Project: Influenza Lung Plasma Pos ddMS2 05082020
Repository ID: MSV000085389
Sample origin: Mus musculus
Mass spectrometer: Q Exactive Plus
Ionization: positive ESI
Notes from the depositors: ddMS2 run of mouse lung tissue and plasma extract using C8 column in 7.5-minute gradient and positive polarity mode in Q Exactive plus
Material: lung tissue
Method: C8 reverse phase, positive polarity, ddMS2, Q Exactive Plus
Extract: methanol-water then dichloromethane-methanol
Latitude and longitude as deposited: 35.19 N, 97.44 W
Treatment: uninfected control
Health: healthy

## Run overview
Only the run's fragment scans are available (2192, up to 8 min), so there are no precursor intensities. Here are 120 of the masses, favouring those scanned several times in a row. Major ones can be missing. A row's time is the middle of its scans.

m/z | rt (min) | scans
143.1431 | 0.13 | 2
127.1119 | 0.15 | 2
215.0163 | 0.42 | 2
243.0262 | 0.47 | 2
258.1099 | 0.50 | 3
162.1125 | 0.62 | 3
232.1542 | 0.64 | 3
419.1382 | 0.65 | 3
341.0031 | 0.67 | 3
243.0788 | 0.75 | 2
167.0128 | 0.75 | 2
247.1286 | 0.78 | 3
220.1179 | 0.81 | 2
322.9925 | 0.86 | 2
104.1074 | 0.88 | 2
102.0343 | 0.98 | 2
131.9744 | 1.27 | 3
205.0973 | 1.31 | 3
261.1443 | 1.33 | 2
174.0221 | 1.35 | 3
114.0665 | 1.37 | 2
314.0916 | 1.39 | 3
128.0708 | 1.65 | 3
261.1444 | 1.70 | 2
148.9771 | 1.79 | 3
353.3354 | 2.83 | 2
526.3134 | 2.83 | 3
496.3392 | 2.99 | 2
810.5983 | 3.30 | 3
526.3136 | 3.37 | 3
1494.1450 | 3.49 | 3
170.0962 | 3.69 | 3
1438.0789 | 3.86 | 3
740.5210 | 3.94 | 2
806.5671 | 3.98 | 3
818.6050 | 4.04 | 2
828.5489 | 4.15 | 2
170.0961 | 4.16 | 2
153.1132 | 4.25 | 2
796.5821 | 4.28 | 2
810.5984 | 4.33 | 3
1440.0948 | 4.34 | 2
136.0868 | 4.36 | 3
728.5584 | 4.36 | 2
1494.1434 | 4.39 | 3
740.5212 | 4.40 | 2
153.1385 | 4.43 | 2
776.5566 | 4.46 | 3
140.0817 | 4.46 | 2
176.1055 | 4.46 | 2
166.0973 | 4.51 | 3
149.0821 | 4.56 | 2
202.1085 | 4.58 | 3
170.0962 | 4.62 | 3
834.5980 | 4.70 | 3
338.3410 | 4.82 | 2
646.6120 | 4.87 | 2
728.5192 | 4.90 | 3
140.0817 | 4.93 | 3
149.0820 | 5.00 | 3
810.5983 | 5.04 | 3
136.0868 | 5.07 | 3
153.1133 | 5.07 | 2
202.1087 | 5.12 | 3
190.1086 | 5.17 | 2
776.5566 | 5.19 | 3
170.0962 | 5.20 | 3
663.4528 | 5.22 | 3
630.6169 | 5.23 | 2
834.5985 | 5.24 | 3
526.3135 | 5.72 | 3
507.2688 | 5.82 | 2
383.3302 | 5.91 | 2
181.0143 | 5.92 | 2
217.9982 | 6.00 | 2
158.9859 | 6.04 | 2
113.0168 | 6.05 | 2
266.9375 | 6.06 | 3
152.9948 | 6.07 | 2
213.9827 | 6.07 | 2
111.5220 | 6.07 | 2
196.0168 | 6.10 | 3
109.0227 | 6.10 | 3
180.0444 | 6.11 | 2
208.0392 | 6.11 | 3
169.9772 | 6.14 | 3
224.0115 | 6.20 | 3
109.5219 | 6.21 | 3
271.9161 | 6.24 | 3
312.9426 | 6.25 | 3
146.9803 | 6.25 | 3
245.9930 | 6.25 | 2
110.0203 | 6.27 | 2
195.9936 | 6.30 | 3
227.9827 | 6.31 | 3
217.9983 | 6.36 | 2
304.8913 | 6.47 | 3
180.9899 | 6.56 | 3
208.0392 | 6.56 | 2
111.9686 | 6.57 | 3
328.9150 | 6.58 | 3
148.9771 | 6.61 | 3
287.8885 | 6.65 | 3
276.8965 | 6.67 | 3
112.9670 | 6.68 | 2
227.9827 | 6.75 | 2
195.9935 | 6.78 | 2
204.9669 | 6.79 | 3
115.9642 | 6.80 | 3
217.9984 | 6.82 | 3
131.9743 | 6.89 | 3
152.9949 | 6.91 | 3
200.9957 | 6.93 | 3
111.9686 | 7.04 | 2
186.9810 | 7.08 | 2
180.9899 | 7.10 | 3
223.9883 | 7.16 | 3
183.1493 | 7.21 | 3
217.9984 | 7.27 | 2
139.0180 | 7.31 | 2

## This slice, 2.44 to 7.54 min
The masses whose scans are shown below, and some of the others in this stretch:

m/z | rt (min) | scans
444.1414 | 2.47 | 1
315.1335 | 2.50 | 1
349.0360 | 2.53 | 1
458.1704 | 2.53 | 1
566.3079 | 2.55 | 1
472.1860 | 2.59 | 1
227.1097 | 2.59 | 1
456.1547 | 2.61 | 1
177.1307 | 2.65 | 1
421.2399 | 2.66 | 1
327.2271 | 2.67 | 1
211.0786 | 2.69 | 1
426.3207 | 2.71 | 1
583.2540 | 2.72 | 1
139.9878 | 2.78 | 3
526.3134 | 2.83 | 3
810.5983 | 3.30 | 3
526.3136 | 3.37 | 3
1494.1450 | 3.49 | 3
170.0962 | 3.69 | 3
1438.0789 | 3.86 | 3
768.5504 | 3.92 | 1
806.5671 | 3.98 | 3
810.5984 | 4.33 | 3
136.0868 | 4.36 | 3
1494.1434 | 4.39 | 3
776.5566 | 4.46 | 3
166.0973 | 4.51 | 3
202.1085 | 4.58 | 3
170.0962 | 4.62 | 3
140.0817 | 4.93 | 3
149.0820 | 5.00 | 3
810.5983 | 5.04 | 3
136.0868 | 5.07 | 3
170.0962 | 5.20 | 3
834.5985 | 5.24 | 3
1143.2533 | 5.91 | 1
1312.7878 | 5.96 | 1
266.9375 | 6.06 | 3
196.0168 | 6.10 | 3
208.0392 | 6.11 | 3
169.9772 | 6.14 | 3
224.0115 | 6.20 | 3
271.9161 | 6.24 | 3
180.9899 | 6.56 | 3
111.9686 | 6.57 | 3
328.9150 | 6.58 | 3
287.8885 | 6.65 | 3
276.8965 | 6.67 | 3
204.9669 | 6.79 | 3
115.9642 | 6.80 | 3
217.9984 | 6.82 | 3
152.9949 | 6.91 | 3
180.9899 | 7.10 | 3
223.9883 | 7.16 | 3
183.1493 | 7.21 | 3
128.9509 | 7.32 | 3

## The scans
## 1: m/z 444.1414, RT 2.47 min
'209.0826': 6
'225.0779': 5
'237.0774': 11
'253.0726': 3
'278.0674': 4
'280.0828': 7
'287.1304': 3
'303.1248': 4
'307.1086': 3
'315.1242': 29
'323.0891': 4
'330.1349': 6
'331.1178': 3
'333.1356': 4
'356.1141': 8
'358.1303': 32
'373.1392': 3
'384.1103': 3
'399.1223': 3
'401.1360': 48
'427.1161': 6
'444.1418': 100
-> Likely metal adduct ion. (p = 0.58)

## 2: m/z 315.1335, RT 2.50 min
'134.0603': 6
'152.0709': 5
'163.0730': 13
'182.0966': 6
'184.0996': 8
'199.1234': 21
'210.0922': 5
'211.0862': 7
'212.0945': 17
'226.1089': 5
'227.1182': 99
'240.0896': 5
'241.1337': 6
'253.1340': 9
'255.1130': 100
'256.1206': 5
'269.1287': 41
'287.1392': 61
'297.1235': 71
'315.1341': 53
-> Tentatively C=CC1=C(C)C(=O)NC1=Cc1[nH]c(C=O)c(CCC(=O)O)c1C or a related isomer (C17H18N2O4, [M+H]+). (p = 0.52).
Candidates for C17H18N2O4 [M+H]+, with the chance of each:
C=CC1=C(C)C(=O)NC1=Cc1[nH]c(C=O)c(CCC(=O)O)c1C, p=41%
C=CC1=C(C)C(=Cc2[nH]c(C=O)c(CCC(=O)O)c2C)NC1=O, p=23%
not listed, p=36%
Fragment ions:
315.1341: C17H19N2O4+ (precursor)
297.1235: C17H17N2O3+ (H2O lost)
287.1392: C16H19N2O3+ (CO lost)
269.1287: C16H17N2O2+ (CH2O2 lost)
255.1130: C15H15N2O2+ (C2H4O2 lost)
253.1340: C16H17N2O+ (CH2O3 lost)
241.1337: C15H17N2O+ (C2H2O3 lost)
227.1182: C14H15N2O+ (C3H4O3 lost)
226.1089: C11H16NO4+ (C6H3N lost)
212.0945: C13H12N2O+•
210.0922: C14H12NO+ (C3H7NO3 lost)
199.1234: C13H15N2+ (C4H4O4 lost)
182.0966: C13H12N+ (C4H7NO4 lost)
163.0730: C5H11N2O4+ (C12H8 lost)
152.0709: C8H10NO2+ (C9H9NO2 lost)
134.0603: C8H8NO+ (C9H11NO3 lost)

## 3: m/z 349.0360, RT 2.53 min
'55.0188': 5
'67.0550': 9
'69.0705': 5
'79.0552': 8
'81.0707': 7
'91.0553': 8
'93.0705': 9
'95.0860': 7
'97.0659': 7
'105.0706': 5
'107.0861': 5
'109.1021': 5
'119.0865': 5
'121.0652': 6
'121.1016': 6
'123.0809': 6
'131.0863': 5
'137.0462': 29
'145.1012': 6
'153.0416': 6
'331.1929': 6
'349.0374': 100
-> Fragments with one fitting formula: 145.1012 C11H13+, 131.0863 C10H11+, 121.1016 C9H13+, 119.0865 C9H11+, 109.1021 C8H13+, 107.0861 C8H11+, 105.0706 C8H9+, 97.0659 C6H9O+, 95.0860 C7H11+, 93.0705 C7H9+, 91.0553 C7H7+, 81.0707 C6H9+, 79.0552 C6H7+, 69.0705 C5H9+, 67.0550 C5H7+, 55.0188 C3H3O+. Possible markers: 91.0553 (benzyl or tropylium). Tentative formulas, best first: C10H14N4O6PS+, score 0.16. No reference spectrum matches.

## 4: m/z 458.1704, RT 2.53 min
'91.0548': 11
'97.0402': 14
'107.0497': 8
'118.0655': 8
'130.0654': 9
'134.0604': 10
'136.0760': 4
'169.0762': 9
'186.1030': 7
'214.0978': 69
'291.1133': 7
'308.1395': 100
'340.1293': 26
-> Best ion formula, uncertain: C26H24N3O5+. (p = 0.64).
Fragment ions:
340.1293: C18H18N3O4+ (C8H6O lost)
308.1395: C18H18N3O2+ (C8H6O3 lost)
291.1133: C18H15N2O2+ (C8H9NO3 lost)
214.0978: C12H12N3O+
186.1030: C11H12N3+
169.0762: C11H9N2+
136.0760: C8H10NO+
134.0604: C8H8NO+
130.0654: C9H8N+
118.0655: C8H8N+
107.0497: C7H7O+
97.0402: C4H5N2O+
91.0548: C7H7+

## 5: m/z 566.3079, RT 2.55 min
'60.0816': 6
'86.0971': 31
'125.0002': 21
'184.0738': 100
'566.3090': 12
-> Best ion formula, uncertain: C24H50NNaO10P+. This ion alone may not settle the call. (p = 0.69).
Fragment ions:
566.3090: C24H50NNaO10P+ (precursor)
86.0971: C5H12N+
60.0816: C3H10N+

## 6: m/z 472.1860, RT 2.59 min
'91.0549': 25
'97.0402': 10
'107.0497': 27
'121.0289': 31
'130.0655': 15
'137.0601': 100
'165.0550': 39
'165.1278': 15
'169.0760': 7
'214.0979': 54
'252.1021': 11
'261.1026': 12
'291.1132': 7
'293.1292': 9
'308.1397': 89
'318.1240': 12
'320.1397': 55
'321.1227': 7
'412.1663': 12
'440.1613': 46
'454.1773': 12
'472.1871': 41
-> Likely formula C27H25N3O5 ([M+H]+, ion C27H26N3O5+). (p = 0.79).
Fragment ions:
472.1871: C27H26N3O5+ (precursor)
454.1773: C27H24N3O4+ (H2O lost)
440.1613: C26H22N3O4+ (CH4O lost)
412.1663: C25H22N3O3+ (C2H4O2 lost)
320.1397: C19H18N3O2+ (C8H8O3 lost)
318.1240: C19H16N3O2+ (C8H10O3 lost)
308.1397: C18H18N3O2+ (C9H8O3 lost)
293.1292: C18H17N2O2+ (C9H9NO3 lost)
291.1132: C18H15N2O2+ (C9H11NO3 lost)
261.1026: C17H13N2O+
252.1021: C16H14NO2+
214.0979: C12H12N3O+
169.0760: C11H9N2+
165.1278: C11H17O+
165.0550: C9H9O3+
137.0601: C8H9O2+
130.0655: C9H8N+
121.0289: C7H5O2+
107.0497: C7H7O+
97.0402: C4H5N2O+
91.0549: C7H7+

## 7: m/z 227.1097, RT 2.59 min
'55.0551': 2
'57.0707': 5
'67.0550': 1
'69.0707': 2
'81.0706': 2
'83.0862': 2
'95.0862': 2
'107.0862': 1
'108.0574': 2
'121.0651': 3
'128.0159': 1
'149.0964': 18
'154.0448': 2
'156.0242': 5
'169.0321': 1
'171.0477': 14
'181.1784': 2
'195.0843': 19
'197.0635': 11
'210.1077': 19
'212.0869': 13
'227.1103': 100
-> Likely formula C12H18O2S ([M+H]+, ion C12H19O2S+). (p = 0.71).
Fragment ions:
227.1103: C12H19O2S+ (precursor)
212.0869: C11H16O2S+•
210.1077: C12H18OS+•
197.0635: C10H13O2S+ (C2H6 lost)
195.0843: C11H15OS+ (CH4O lost)
171.0477: C8H11O2S+ (C4H8 lost)
169.0321: C8H9O2S+ (C4H10 lost)
156.0242: C7H8O2S+•
154.0448: C8H10OS+•
149.0964: C10H13O+ (C2H6OS lost)
121.0651: C8H9O+ (C4H10OS lost)
107.0862: C8H11+ (C4H8O2S lost)
95.0862: C7H11+ (C5H8O2S lost)
83.0862: C6H11+ (C6H8O2S lost)
81.0706: C6H9+ (C6H10O2S lost)
69.0707: C5H9+ (C7H10O2S lost)
67.0550: C5H7+ (C7H12O2S lost)
57.0707: C4H9+ (C8H10O2S lost)
55.0551: C4H7+ (C8H12O2S lost)

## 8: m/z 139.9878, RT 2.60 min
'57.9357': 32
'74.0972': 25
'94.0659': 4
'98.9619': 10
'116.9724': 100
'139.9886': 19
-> Likely inorganic or metal-containing ion. (p = 0.80)

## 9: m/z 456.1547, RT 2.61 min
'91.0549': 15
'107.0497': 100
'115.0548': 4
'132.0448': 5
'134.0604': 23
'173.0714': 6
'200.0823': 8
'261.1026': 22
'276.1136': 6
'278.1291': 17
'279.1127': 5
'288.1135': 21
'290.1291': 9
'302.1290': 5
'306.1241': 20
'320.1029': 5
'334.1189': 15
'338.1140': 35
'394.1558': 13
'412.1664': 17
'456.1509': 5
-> Likely formula C26H21N3O5 ([M+H]+, ion C26H22N3O5+). (p = 0.89).
Candidates for C26H21N3O5 [M+H]+, with the chance of each:
c2-hydroperoxy-coelenterazine, O=C1N2C=C(c3ccc(O)cc3)N=C(Cc3ccccc3)C2=NC1(Cc1ccc(O)cc1)OO, p=27%
coelenterazine dioxetanone, O=C1OOC1(Cc1ccc(O)cc1)Nc1ncc(-c2ccc(O)cc2)nc1Cc1ccccc1, p=25%
not listed, p=48%
Fragment ions:
412.1664: C25H22N3O3+ (CO2 lost)
394.1558: C25H20N3O2+ (CH2O3 lost)
338.1140: C18H16N3O4+ (C8H6O lost)
334.1189: C19H16N3O3+ (C7H6O2 lost)
306.1241: C18H16N3O2+ (C8H6O3 lost)
302.1290: C19H16N3O+ (C7H6O4 lost)
290.1291: C18H16N3O+ (C8H6O4 lost)
288.1135: C18H14N3O+ (C8H8O4 lost)
278.1291: C17H16N3O+ (C9H6O4 lost)
276.1136: C17H14N3O+ (C9H8O4 lost)
261.1026: C17H13N2O+ (C9H9NO4 lost)
200.0823: C11H10N3O+
173.0714: C10H9N2O+
134.0604: C8H8NO+
132.0448: C8H6NO+
115.0548: C9H7+
107.0497: C7H7O+
91.0549: C7H7+

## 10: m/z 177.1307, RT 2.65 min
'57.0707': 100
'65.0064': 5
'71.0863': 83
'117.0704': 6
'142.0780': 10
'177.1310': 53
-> Likely formula C9H20OS ([M+H]+, ion C9H21OS+). (p = 0.90).
Fragment ions:
177.1310: C9H21OS+ (precursor)
71.0863: C5H11+ (C4H10OS lost)
65.0064: CH5OS+ (C8H16 lost)
57.0707: C4H9+ (C5H12OS lost)

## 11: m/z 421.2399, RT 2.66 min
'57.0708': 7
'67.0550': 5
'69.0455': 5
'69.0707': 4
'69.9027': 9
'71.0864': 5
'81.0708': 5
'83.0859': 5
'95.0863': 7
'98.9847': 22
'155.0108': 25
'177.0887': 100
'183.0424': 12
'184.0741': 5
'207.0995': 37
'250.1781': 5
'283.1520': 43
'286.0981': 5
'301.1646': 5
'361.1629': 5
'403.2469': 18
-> [M+H]+ of C16H32N6O7; best candidate, uncertain: COCOCN(COC)c1nc(N(COC)COC)nc(N(COC)COC)n1. (p = 0.55).
Candidates for C16H32N6O7 [M+H]+, with the chance of each:
COCOCN(COC)c1nc(N(COC)COC)nc(N(COC)COC)n1, p=55%
not listed, p=45%
Fragment ions:
283.1520: C10H23N2O7+ (C6H10N4 lost)
250.1781: C10H24N3O4+ (C6H9N3O3 lost)
95.0863: C7H11+
83.0859: C6H11+
81.0708: C6H9+
71.0864: C5H11+
69.0707: C5H9+
69.0455: C3H5N2+
67.0550: C5H7+
57.0708: C4H9+

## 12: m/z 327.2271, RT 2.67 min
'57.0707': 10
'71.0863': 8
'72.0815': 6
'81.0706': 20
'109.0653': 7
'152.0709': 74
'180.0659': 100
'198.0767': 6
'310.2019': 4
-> Likely formula C17H27NO4 ([M+NH4]+, ion C17H31N2O4+). Some main peaks are unassigned, so the spectrum may be mixed.

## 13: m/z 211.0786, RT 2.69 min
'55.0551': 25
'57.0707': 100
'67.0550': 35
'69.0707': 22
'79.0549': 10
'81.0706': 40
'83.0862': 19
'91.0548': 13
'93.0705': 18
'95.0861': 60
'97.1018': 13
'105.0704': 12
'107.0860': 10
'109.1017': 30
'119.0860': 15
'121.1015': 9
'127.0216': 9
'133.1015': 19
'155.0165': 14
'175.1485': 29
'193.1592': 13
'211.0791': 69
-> Best ion formula, uncertain: C11H15O2S+. (p = 0.51).
Fragment ions:
211.0791: C11H15O2S+ (precursor)
155.0165: C7H7O2S+ (C4H8 lost)
133.1015: C10H13+ (CH2O2S lost)
127.0216: C6H7OS+ (C5H8O lost)
121.1015: C9H13+ (C2H2O2S lost)
119.0860: C9H11+ (C2H4O2S lost)
109.1017: C8H13+ (C3H2O2S lost)
107.0860: C8H11+ (C3H4O2S lost)
105.0704: C8H9+ (C3H6O2S lost)
97.1018: C7H13+ (C4H2O2S lost)
95.0861: C7H11+ (C4H4O2S lost)
93.0705: C7H9+ (C4H6O2S lost)
91.0548: C7H7+ (C4H8O2S lost)
83.0862: C6H11+ (C5H4O2S lost)
81.0706: C6H9+ (C5H6O2S lost)
79.0549: C6H7+ (C5H8O2S lost)
69.0707: C5H9+ (C6H6O2S lost)
67.0550: C5H7+ (C6H8O2S lost)
57.0707: C4H9+ (C7H6O2S lost)
55.0551: C4H7+ (C7H8O2S lost)

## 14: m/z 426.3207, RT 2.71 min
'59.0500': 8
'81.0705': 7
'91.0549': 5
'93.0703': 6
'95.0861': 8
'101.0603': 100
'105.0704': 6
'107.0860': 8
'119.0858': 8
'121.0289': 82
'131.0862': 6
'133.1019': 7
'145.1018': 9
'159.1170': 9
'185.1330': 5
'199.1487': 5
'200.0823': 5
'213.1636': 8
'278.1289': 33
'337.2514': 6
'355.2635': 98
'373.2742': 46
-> [M+NH4]+ of C24H40O5; best candidate, uncertain: cholic acid, CC(CCC(=O)O)C1CCC2C3C(O)CC4CC(O)CCC4(C)C3CC(O)C12C. (p = 0.53). Likely class: Steroids and steroid derivatives.
Candidates for C24H40O5 [M+NH4]+, with the chance of each:
cholic acid, CC(CCC(=O)O)C1CCC2C3C(O)CC4CC(O)CCC4(C)C3CC(O)C12C, p=53%
Muricholic acid, CC(CCC(=O)O)C1CCC2C3C(O)C(O)C4CC(O)CCC4(C)C3CCC12C, p=7%
not listed, p=40%
Fragment ions:
373.2742: C24H37O3+ (2 H2O + NH3 lost)
355.2635: C24H35O2+
199.1487: C15H19+
185.1330: C14H17+
159.1170: C12H15+
145.1018: C11H13+
133.1019: C10H13+
131.0862: C10H11+
121.0289: C7H5O2+
119.0858: C9H11+
107.0860: C8H11+
105.0704: C8H9+
101.0603: C5H9O2+
95.0861: C7H11+
93.0703: C7H9+
91.0549: C7H7+
81.0705: C6H9+
59.0500: C3H7O+

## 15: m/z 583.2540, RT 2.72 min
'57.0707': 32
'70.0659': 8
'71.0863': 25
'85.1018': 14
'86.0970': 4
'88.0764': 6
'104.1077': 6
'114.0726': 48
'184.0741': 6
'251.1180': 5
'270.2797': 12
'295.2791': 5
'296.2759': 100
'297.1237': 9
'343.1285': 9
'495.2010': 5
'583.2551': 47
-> The ion is C33H35N4O6+. This scan alone may not settle the call.

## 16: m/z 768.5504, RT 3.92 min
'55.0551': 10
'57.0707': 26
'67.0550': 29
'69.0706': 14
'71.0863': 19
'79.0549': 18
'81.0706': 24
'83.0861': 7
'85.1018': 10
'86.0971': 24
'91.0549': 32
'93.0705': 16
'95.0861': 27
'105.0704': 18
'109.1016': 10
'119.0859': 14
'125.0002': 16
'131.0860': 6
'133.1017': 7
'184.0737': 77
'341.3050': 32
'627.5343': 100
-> Best ion formula, uncertain: C43H79NO8P+. (p = 0.89).
Fragment ions:
184.0737: C5H15NO4P+
133.1017: C10H13+
131.0860: C10H11+
125.0002: C2H6O4P+
119.0859: C9H11+
109.1016: C8H13+
105.0704: C8H9+
95.0861: C7H11+
93.0705: C7H9+
91.0549: C7H7+
86.0971: C5H12N+
85.1018: C6H13+
83.0861: C6H11+
81.0706: C6H9+
79.0549: C6H7+
71.0863: C5H11+
69.0706: C5H9+
67.0550: C5H7+
57.0707: C4H9+
55.0551: C4H7+

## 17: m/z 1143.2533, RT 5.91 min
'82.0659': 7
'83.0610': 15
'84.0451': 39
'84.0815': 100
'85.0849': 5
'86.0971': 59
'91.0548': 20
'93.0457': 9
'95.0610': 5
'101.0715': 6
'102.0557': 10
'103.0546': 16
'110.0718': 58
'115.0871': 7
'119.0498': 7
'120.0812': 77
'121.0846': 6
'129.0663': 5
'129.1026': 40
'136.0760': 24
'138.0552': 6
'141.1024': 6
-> Fragments with one fitting formula: 120.0812 C8H10N+, 115.0871 C5H11N2O+, 110.0718 C5H8N3+, 103.0546 C8H7+, 102.0557 C4H8NO2+, 101.0715 C4H9N2O+, 93.0457 C5H5N2+, 91.0548 C7H7+, 86.0971 C5H12N+, 84.0815 C5H10N+, 84.0451 C4H6NO+, 83.0610 C4H7N2+, 82.0659 C5H8N+. Possible markers: 120.0812 (phenylalanine immonium), 110.0718 (histidine immonium), 91.0548 (benzyl or tropylium). No confident formula. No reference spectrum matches.

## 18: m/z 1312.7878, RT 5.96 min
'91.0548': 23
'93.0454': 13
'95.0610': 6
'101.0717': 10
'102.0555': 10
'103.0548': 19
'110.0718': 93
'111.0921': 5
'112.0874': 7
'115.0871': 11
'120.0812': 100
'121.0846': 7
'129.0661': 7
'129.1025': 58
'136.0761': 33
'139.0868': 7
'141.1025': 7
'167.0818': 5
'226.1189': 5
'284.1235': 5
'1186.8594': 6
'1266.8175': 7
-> Fragments with one fitting formula: 129.0661 C5H9N2O2+, 120.0812 C8H10N+, 115.0871 C5H11N2O+, 112.0874 C5H10N3+, 111.0921 C6H11N2+, 110.0718 C5H8N3+, 103.0548 C8H7+, 102.0555 C4H8NO2+, 101.0717 C4H9N2O+, 95.0610 C5H7N2+, 93.0454 C5H5N2+, 91.0548 C7H7+. Possible markers: 120.0812 (phenylalanine immonium), 110.0718 (histidine immonium), 91.0548 (benzyl or tropylium). No confident formula. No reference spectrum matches.

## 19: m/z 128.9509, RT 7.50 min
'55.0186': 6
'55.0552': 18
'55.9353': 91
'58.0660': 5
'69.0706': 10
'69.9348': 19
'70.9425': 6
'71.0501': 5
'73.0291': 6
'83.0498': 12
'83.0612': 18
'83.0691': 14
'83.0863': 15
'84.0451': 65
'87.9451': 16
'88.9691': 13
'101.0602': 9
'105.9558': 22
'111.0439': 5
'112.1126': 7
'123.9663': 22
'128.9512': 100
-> Best ion formula, uncertain: C2H3Cl2O2+. Some main peaks are unassigned, so the spectrum may be mixed.

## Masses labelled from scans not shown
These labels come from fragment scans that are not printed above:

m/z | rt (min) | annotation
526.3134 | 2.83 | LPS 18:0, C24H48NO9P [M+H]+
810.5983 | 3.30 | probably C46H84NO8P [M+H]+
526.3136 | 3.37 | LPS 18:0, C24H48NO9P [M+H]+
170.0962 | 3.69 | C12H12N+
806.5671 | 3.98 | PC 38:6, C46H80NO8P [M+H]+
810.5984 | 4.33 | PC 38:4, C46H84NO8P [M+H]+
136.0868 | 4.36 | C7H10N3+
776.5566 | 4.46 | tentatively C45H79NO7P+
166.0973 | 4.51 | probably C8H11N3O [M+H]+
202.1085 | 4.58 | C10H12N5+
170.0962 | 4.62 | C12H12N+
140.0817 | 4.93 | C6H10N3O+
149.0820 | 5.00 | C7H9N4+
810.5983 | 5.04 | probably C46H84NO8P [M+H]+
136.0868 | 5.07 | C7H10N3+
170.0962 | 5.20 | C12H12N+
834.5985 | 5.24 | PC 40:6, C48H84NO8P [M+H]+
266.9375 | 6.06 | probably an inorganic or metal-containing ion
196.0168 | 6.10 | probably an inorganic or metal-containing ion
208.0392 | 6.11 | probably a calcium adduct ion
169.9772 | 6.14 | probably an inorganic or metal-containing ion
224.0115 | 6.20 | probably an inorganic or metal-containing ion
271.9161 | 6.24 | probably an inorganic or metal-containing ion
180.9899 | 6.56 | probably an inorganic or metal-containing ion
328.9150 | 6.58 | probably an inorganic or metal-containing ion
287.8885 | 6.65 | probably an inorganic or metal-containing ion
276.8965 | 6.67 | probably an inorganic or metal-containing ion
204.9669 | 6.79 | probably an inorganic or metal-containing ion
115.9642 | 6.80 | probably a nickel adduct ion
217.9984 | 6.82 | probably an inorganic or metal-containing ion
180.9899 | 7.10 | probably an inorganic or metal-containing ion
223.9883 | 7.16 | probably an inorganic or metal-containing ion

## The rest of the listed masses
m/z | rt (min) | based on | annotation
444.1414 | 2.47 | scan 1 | probably a metal adduct ion
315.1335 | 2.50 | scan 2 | tentatively C=CC1=C(C)C(=O)NC1=Cc1[nH]c(C=O)c(CCC(=O)O)c1C or an isomer, C17H18N2O4 [M+H]+
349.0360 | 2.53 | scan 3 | unassigned
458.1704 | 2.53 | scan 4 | tentatively C26H24N3O5+
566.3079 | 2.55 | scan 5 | tentatively C24H50NNaO10P+
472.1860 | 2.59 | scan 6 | probably C27H25N3O5 [M+H]+
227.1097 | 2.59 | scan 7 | probably C12H18O2S [M+H]+
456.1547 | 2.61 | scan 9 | probably C26H21N3O5 [M+H]+
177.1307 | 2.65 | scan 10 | probably C9H20OS [M+H]+
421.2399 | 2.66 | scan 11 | tentatively COCOCN(COC)c1nc(N(COC)COC)nc(N(COC)COC)n1, C16H32N6O7 [M+H]+, usually a lab contaminant
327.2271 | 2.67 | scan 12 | probably C17H27NO4 [M+NH4]+ (the spectrum may be mixed)
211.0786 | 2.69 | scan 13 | tentatively C11H15O2S+
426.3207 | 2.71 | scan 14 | tentatively cholic acid, C24H40O5 [M+NH4]+
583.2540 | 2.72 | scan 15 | probably C33H35N4O6+
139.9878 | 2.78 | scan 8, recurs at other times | probably an inorganic or metal-containing ion (perhaps background, or a peak's tail)
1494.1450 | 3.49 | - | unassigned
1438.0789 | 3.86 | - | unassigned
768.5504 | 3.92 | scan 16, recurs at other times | tentatively C43H79NO8P+ (perhaps background, or a peak's tail)
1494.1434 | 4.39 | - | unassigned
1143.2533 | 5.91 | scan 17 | unassigned
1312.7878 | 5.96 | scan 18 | unassigned
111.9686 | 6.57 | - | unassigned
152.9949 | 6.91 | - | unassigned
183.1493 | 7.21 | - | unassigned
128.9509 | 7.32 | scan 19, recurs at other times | tentatively C2H3Cl2O2+ (the spectrum may be mixed) (perhaps background, or a peak's tail)